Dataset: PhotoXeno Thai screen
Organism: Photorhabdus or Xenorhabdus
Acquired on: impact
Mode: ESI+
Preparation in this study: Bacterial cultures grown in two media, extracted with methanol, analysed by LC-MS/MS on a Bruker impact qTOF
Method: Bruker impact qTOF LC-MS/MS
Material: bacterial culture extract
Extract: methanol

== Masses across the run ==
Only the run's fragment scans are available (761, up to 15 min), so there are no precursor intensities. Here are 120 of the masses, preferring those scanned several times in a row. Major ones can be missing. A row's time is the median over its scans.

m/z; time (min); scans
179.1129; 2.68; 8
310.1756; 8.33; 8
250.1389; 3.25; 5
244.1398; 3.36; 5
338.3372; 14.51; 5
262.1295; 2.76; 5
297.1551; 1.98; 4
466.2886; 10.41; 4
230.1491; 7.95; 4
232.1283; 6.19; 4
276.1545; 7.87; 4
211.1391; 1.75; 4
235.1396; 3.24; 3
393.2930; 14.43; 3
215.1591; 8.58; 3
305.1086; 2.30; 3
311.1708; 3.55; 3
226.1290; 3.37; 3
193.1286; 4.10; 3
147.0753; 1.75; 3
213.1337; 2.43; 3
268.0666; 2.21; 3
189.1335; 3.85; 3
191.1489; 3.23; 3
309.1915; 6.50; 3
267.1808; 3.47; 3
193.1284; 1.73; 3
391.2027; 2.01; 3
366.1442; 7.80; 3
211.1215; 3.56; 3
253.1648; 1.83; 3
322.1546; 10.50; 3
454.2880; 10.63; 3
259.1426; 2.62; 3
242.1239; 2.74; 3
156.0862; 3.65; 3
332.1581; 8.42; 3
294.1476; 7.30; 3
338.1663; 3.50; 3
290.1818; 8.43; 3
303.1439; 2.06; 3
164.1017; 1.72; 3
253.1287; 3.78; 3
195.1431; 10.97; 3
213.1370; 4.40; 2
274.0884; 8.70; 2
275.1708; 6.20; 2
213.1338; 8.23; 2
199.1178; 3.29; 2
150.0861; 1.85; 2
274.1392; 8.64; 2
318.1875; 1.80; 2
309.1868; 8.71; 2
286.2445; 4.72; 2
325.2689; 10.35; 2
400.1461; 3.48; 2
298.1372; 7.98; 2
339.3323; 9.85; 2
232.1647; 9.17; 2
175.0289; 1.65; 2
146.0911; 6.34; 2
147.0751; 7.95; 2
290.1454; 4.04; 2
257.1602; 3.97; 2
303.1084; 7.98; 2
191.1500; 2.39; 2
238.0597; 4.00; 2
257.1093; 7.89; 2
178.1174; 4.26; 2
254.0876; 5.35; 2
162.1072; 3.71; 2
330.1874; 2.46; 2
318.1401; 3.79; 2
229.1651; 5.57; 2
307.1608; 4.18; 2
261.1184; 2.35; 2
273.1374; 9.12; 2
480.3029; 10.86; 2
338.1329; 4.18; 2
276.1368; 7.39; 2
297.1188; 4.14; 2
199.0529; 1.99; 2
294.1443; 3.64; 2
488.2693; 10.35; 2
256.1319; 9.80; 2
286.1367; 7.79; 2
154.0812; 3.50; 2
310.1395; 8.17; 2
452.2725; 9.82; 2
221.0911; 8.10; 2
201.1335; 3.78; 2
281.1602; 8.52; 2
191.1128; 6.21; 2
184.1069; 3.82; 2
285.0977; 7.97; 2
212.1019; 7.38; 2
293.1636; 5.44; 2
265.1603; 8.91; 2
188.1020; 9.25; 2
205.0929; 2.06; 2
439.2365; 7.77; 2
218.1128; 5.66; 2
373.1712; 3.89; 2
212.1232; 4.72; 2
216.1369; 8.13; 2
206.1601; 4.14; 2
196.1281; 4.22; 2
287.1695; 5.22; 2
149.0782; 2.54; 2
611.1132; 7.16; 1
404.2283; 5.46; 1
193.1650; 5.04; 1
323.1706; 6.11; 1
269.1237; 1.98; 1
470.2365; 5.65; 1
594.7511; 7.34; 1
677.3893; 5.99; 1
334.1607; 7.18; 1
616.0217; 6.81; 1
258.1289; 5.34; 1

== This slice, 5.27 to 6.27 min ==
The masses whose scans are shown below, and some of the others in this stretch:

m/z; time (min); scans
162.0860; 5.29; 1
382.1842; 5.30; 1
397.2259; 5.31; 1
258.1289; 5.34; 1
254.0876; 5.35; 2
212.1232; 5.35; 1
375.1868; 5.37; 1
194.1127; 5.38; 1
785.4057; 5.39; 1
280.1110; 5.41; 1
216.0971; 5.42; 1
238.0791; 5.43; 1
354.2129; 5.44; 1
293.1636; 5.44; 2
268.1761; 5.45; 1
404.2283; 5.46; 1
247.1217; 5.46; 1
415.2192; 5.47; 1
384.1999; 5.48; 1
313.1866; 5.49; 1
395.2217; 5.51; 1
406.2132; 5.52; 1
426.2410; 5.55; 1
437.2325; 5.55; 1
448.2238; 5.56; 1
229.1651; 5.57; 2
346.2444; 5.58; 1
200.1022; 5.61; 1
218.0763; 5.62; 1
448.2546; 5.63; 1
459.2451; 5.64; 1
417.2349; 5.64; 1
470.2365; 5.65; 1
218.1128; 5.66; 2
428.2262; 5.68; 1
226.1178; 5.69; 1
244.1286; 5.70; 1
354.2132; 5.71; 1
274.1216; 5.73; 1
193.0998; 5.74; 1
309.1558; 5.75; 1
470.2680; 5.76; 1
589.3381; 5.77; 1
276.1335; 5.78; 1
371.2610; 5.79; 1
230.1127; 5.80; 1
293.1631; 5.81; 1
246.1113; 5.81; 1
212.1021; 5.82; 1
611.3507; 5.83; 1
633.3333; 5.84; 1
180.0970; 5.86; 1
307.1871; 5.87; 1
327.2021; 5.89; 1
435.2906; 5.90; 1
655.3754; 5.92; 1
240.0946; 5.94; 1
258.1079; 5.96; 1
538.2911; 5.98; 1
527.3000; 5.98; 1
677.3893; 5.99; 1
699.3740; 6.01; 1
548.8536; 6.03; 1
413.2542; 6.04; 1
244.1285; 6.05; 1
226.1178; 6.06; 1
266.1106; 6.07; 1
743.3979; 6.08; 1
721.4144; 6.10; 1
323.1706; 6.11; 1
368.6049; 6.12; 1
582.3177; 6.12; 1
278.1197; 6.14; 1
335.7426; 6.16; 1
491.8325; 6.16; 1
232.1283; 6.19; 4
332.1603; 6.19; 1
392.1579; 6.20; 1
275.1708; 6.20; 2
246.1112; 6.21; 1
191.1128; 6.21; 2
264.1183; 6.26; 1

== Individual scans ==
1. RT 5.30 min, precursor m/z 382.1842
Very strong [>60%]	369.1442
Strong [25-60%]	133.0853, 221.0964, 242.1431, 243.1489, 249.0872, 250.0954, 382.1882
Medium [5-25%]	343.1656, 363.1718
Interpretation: Tentative composition C19H28NO7+. This scan alone may not settle the call.

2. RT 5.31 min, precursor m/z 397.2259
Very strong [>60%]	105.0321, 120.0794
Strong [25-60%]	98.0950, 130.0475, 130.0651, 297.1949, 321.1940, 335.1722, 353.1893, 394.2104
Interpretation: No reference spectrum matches. Formula: undetermined. Small ions: 98.0950 C6H12N+.

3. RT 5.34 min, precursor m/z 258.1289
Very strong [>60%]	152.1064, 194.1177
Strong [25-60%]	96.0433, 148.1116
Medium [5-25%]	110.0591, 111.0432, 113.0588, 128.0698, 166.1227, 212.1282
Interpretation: Ion C12H20NO5+, likely [M+H]+ of C12H19NO5; structure open. Estimated probability 0.73.
Peak formulas, by exact mass: 212.1282 = C11H18NO3+ loss of CH2O2; 194.1177 = C11H16NO2+ loss of CH2O2 + H2O; 166.1227 = C10H16NO+ loss of C2H4O4; 152.1064 = C9H14NO+; 148.1116 = C10H14N+; 128.0698 = C6H10NO2+; 113.0588 = C6H9O2+; 111.0432 = C6H7O2+; 110.0591 = C6H8NO+; 96.0433 = C5H6NO+

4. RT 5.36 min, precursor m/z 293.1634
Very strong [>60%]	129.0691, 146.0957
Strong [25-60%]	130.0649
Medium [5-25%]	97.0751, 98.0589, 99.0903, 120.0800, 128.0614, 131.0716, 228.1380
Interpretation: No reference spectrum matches. Ranked ion formulas (unconfirmed): C19H21N2O+, score 0.82. The first would be C19H20N2O as [M+H]+. Assuming C19H21N2O+: peaks explained: 228.1380 C15H18NO+, 146.0957 C10H12N+, 130.0649 C9H8N+, 120.0800 C8H10N+, 99.0903 C5H11N2+, 98.0589 C5H8NO+, 97.0751 C5H9N2+.

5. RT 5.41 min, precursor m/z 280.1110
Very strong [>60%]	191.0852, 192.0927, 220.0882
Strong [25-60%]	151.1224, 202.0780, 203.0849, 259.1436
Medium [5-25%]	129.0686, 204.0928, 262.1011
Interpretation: Comes out with scan 3, and the two masses fit one molecule, C12H19NO5, as [M+H]+ there and [M+Na]+ here. So this ion is probably C12H19NNaO5+.

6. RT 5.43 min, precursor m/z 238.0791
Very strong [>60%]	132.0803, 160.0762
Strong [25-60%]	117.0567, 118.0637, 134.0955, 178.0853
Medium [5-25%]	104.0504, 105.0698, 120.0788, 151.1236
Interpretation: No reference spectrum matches. Ranked ion formulas (unconfirmed): C10H12N3O4+, score 0.14.

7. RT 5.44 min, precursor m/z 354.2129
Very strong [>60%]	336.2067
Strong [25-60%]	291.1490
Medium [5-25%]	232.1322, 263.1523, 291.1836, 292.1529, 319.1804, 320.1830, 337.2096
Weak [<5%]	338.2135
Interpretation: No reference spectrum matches. Ranked ion formulas (unconfirmed): C21H28N3O2+, score 0.26.

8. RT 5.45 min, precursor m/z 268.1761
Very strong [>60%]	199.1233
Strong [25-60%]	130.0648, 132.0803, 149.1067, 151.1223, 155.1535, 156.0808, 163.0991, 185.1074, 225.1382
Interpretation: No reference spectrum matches. Ranked ion formulas (unconfirmed): C17H22N3+, score 0.09. Small ions: 155.1535 C9H19N2+.

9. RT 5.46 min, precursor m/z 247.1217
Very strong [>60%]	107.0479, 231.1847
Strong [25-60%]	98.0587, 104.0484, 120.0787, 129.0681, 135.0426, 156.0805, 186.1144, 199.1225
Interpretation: Tentative composition C17H15N2+.

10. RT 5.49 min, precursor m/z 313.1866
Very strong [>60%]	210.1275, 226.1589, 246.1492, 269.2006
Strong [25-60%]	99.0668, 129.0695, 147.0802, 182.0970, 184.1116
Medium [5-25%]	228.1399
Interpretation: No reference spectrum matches. Ranked ion formulas (unconfirmed): C19H25N2O2+, score 0.09.

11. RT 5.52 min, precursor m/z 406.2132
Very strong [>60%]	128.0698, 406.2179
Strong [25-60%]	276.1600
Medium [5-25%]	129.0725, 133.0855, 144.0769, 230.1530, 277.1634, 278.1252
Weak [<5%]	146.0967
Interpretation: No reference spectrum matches. Ranked ion formulas (unconfirmed): C21H32N3O3S+, score 0.14.

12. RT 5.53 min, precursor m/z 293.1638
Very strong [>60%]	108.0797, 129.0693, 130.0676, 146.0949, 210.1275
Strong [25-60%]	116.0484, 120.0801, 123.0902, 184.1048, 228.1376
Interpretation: Tentative composition C19H21N2O+. Estimated probability 0.55.
Peak formulas, by exact mass: 228.1376 = C15H18NO+ loss of C4H3N; 210.1275 = C15H16N+ loss of C4H5NO; 146.0949 = C10H12N+; 123.0902 = C7H11N2+; 120.0801 = C8H10N+; 116.0484 = C8H6N+; 108.0797 = C7H10N+

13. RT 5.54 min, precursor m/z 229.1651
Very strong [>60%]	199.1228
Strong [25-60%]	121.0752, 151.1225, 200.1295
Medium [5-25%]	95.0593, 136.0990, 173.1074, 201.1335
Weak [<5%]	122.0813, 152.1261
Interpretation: Tentative composition C15H21N2+. Estimated probability 0.68.
Peak formulas, by exact mass: 199.1228 = C13H15N2+ loss of C2H6; 173.1074 = C11H13N2+ loss of C4H8; 151.1225 = C9H15N2+ loss of C6H6; 121.0752 = C7H9N2+; 95.0593 = C5H7N2+

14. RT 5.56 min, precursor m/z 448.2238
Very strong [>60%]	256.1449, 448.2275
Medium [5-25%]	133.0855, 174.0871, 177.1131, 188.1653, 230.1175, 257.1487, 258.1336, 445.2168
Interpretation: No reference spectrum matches. Ranked ion formulas (unconfirmed): C23H34N3O4S+, score 0.09.

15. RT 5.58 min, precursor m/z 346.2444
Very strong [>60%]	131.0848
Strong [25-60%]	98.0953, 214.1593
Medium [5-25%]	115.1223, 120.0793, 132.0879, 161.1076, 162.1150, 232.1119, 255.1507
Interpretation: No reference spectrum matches. Formula: undetermined. Small ions: 115.1223 C6H15N2+, 98.0953 C6H12N+.

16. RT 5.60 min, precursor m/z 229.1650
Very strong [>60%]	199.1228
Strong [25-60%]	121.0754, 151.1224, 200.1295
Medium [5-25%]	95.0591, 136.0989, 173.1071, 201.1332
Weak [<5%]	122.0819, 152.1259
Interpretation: Tentative composition C15H21N2+. Estimated probability 0.68.
Peak formulas, by exact mass: 199.1228 = C13H15N2+ loss of C2H6; 173.1071 = C11H13N2+ loss of C4H8; 151.1224 = C9H15N2+ loss of C6H6; 121.0754 = C7H9N2+; 95.0591 = C5H7N2+

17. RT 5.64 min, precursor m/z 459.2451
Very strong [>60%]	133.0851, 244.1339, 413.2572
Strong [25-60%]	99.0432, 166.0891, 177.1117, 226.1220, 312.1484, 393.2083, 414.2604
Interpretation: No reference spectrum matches. Ranked ion formulas (unconfirmed): C25H35N2O6+, score 0.16.

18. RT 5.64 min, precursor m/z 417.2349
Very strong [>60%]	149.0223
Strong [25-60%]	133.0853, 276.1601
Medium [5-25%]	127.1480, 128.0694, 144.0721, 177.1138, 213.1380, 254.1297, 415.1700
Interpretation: Ion C23H33N2O5+, likely [M+H]+ of C23H32N2O5; structure open. This scan alone may not settle the call. Estimated probability 0.72.
Peak formulas, by exact mass: 276.1601 = C16H22NO3+; 213.1380 = C14H17N2+; 149.0223 = C8H5O3+; 128.0694 = C6H10NO2+; 127.1480 = C9H19+

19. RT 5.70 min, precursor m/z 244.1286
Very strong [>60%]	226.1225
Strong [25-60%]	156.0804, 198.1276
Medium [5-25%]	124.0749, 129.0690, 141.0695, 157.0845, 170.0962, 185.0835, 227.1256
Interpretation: Tentative composition C15H18NO2+. This scan alone may not settle the call. Estimated probability 0.68.
Peak formulas, by exact mass: 226.1225 = C15H16NO+ loss of H2O; 198.1276 = C14H16N+ loss of CH2O2; 170.0962 = C12H12N+ loss of C3H6O2; 156.0804 = C11H10N+ loss of C4H8O2; 141.0695 = C11H9+; 124.0749 = C7H10NO+

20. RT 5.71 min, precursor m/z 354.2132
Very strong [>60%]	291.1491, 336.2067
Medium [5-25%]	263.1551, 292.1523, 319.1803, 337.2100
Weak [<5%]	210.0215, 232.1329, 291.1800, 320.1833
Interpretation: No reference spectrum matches. Ranked ion formulas (unconfirmed): C21H28N3O2+, score 0.15.

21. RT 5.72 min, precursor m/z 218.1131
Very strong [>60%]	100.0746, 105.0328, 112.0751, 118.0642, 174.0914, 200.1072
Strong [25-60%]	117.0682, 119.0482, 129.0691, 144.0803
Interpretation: Ion C13H16NO2+, likely [M+H]+ of C13H15NO2; structure open. Estimated probability 0.75.
Peak formulas, by exact mass: 200.1072 = C13H14NO+ loss of H2O; 174.0914 = C11H12NO+ loss of C2H4O; 119.0482 = C8H7O+ loss of C5H9NO; 118.0642 = C8H8N+; 117.0682 = C9H9+; 112.0751 = C6H10NO+; 105.0328 = C7H5O+; 100.0746 = C5H10NO+

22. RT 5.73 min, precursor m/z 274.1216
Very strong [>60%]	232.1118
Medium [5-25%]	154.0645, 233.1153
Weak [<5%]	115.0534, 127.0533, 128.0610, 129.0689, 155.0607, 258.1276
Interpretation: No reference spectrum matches. Ranked ion formulas (unconfirmed): C19H16NO+, score 0.80. The first would be C19H15NO as [M+H]+. Assuming C19H16NO+: fragment formulas: 232.1118 C17H14N+, 154.0645 C11H8N+. Precursor loses C2H2O to 232.1118.

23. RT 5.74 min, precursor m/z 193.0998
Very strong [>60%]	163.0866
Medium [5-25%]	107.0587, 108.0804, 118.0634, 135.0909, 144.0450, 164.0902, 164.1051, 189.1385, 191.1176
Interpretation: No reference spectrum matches. Ranked ion formulas (unconfirmed): C8H18O3P+, score 0.13.

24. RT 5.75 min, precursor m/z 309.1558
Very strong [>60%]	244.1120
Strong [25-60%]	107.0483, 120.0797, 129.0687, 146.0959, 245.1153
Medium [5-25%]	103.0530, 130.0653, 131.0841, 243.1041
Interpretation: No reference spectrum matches. Ranked ion formulas (unconfirmed): C19H21N2O2+, score 0.25.

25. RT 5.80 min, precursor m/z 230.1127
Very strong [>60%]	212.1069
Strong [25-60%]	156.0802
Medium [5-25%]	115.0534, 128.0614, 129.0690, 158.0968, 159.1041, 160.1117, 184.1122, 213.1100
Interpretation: Ion C14H16NO2+, likely [M+H]+ of C14H15NO2; structure open. Estimated probability 0.84.
Peak formulas, by exact mass: 212.1069 = C14H14NO+ loss of H2O; 184.1122 = C13H14N+ loss of CH2O2; 160.1117 = C11H14N+ loss of C3H2O2; 158.0968 = C11H12N+ loss of C3H4O2; 156.0802 = C11H10N+ loss of C3H6O2; 115.0534 = C9H7+

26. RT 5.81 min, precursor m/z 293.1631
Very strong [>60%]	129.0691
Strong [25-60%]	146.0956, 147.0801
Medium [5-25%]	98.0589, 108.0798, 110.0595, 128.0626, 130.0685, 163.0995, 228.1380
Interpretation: Tentative composition C19H21N2O+. This ion alone may not settle the call. Estimated probability 0.80.
Peak formulas, by exact mass: 228.1380 = C15H18NO+ loss of C4H3N; 147.0801 = C10H11O+; 146.0956 = C10H12N+; 110.0595 = C6H8NO+; 108.0798 = C7H10N+; 98.0589 = C5H8NO+

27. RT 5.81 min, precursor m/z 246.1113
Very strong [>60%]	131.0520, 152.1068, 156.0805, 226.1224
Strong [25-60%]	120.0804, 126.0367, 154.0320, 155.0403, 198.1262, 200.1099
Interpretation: Tentative composition C14H16NO3+.

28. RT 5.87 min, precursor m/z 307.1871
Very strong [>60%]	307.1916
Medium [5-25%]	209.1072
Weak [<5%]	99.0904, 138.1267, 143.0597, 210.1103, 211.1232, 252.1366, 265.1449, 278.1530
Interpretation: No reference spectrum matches. Ranked ion formulas (unconfirmed): C19H23N4+, score 0.23. Small ions: 99.0904 C5H11N2+.

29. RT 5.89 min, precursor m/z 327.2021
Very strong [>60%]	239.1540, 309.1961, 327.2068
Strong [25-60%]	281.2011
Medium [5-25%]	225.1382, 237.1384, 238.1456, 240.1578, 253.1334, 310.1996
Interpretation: Tentative composition C20H27N2O2+. Estimated probability 0.65.
Peak formulas, by exact mass: 327.2068 = precursor; 309.1961 = C20H25N2O+ loss of H2O; 281.2011 = C19H25N2+ loss of CH2O2; 253.1334 = C16H17N2O+ loss of C4H10O; 239.1540 = C16H19N2+ loss of C4H8O2; 237.1384 = C16H17N2+ loss of C4H10O2; 225.1382 = C15H17N2+

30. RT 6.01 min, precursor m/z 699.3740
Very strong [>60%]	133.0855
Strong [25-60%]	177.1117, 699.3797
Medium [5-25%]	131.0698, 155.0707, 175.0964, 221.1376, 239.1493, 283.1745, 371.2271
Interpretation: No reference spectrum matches. Ranked ion formulas (unconfirmed): C32H59O16+, score 0.32; C39H55O11+, score 0.10.

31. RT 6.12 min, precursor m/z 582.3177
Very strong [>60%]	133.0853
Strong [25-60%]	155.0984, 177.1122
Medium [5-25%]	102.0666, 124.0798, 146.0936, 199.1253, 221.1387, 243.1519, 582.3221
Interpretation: Tentative composition C24H53ClNO12+. Estimated probability 0.58.
Structure candidates for C24H49ClO12 [M+NH4]+, most likely first: OCCOCCOCCOCCOCCOCCOCCOCCOCCOCCOCCOCCCl 50%; not listed 50%
Peak formulas, by exact mass: 582.3221 = precursor; 243.1519 = C14H24ClO+; 221.1387 = C10H21O5+; 199.1253 = C12H20Cl+; 177.1122 = C8H17O4+; 133.0853 = C6H13O3+

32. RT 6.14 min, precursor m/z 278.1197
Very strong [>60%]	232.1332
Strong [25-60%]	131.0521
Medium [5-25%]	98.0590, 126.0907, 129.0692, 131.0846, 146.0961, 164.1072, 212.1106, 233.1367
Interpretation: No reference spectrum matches. Ranked ion formulas (unconfirmed): C15H20NO2S+, score 0.60. The first would be C15H19NO2S as [M+H]+. Assuming C15H20NO2S+: assigned ions: 232.1332 C14H18NO2+, 212.1106 C11H18NOS+, 164.1072 C10H14NO+, 146.0961 C10H12N+, 131.0846 C10H11+, 131.0521 C6H11OS+, 126.0907 C7H12NO+, 98.0590 C5H8NO+.

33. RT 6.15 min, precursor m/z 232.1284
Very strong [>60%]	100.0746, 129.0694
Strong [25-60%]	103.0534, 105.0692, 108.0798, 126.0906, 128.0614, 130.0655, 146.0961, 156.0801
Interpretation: Ion C14H18NO2+, likely [M+H]+ of C14H17NO2; structure open. Estimated probability 0.76.
Peak formulas, by exact mass: 156.0801 = C11H10N+ loss of C3H8O2; 146.0961 = C10H12N+ loss of C4H6O2; 130.0655 = C9H8N+; 126.0906 = C7H12NO+; 108.0798 = C7H10N+; 105.0692 = C8H9+; 103.0534 = C8H7+; 100.0746 = C5H10NO+

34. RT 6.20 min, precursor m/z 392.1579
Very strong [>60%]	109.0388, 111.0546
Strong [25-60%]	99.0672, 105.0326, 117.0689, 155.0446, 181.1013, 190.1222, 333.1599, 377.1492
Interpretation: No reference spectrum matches. Ranked ion formulas (unconfirmed): C22H22N3O4+, score 0.30; C20H27NO5P+, score 0.25.

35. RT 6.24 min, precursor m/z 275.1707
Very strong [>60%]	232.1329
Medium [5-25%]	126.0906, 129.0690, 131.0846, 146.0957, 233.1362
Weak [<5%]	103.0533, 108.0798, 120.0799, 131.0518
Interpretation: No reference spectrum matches. Ranked ion formulas (unconfirmed): C16H23N2O2+, score 0.08.

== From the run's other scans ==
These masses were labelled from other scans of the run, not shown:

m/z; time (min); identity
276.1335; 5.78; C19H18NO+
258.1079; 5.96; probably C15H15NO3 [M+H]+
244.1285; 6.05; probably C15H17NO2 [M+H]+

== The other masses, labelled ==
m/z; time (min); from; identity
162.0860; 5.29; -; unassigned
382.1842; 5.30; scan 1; tentatively C19H28NO7+
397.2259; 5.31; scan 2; unassigned
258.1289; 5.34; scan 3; probably C12H19NO5 [M+H]+
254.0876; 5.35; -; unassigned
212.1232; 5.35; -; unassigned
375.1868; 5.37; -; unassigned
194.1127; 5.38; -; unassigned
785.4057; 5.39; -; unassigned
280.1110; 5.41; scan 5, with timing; probably [M+Na]+ of the molecule that gives 258.1289 (C12H19NO5)
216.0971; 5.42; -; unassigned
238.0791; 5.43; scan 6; unassigned
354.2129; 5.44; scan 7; unassigned
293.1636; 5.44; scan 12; tentatively C19H21N2O+
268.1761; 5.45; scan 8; unassigned
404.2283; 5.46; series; likely a PEG-type polymer or detergent, one of a series with steps of C2H4O
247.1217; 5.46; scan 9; tentatively C17H15N2+
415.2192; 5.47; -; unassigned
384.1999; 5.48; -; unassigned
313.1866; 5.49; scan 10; unassigned
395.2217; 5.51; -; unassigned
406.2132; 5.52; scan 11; unassigned
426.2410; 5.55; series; likely a PEG-type polymer or detergent, one of a series with steps of C2H4O
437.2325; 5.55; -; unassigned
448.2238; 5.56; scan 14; unassigned
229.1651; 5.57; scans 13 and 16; tentatively C15H21N2+
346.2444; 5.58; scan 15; unassigned
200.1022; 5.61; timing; probably [M+H-H2O]+ of the molecule that gives 218.1128 (C13H15NO2)
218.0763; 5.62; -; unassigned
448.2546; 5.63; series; likely a PEG-type polymer or detergent, one of a series with steps of C2H4O
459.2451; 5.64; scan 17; unassigned
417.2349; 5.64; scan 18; probably C23H32N2O5 [M+H]+
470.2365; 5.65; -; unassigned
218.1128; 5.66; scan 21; probably C13H15NO2 [M+H]+
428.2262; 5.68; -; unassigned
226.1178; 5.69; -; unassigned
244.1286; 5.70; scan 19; tentatively C15H18NO2+
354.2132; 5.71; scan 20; unassigned
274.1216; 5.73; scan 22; unassigned
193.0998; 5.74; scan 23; unassigned
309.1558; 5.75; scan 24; unassigned
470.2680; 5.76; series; likely a PEG-type polymer or detergent, one of a series with steps of C2H4O
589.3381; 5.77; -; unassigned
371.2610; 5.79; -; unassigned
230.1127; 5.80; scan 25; probably C14H15NO2 [M+H]+
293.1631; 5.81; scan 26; tentatively C19H21N2O+
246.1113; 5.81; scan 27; tentatively C14H16NO3+
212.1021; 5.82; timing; probably [M+H-H2O]+ of the molecule that gives 230.1127 (C14H15NO2)
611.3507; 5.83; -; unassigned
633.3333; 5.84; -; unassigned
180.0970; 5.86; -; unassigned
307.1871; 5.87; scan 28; unassigned
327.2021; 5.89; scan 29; tentatively C20H27N2O2+
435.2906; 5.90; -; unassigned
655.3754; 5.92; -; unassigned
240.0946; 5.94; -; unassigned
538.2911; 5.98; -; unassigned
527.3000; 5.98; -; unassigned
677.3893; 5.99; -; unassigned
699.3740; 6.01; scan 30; unassigned
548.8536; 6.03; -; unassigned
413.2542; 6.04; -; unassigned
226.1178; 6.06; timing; probably [M+H-H2O]+ of the molecule that gives 244.1285 (C15H17NO2)
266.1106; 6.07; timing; probably [M+Na]+ of the molecule that gives 244.1285 (C15H17NO2)
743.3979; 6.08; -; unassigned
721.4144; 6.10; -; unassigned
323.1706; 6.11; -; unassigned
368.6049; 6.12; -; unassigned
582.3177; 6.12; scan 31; tentatively C24H53ClNO12+
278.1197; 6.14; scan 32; unassigned
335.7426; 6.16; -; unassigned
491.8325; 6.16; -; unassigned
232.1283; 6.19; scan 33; probably C14H17NO2 [M+H]+
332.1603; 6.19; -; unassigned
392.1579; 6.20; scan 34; unassigned
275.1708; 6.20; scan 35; unassigned
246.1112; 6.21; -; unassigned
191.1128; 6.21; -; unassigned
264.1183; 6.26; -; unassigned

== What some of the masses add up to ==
- At 5.34 min, 2 masses probably come from one molecule, C12H19NO5: 258.1289 [M+H]+ and 280.1110 [M+Na]+.
- At 5.66 min, 2 masses probably come from one molecule, C13H15NO2: 218.1128 [M+H]+ and 200.1022 [M+H-H2O]+.
- At 5.80 min, 2 masses probably come from one molecule, C14H15NO2: 230.1127 [M+H]+ and 212.1021 [M+H-H2O]+.
- At 6.05 min, 3 masses probably come from one molecule, C15H17NO2: 244.1285 [M+H]+, 266.1106 [M+Na]+ and 226.1178 [M+H-H2O]+.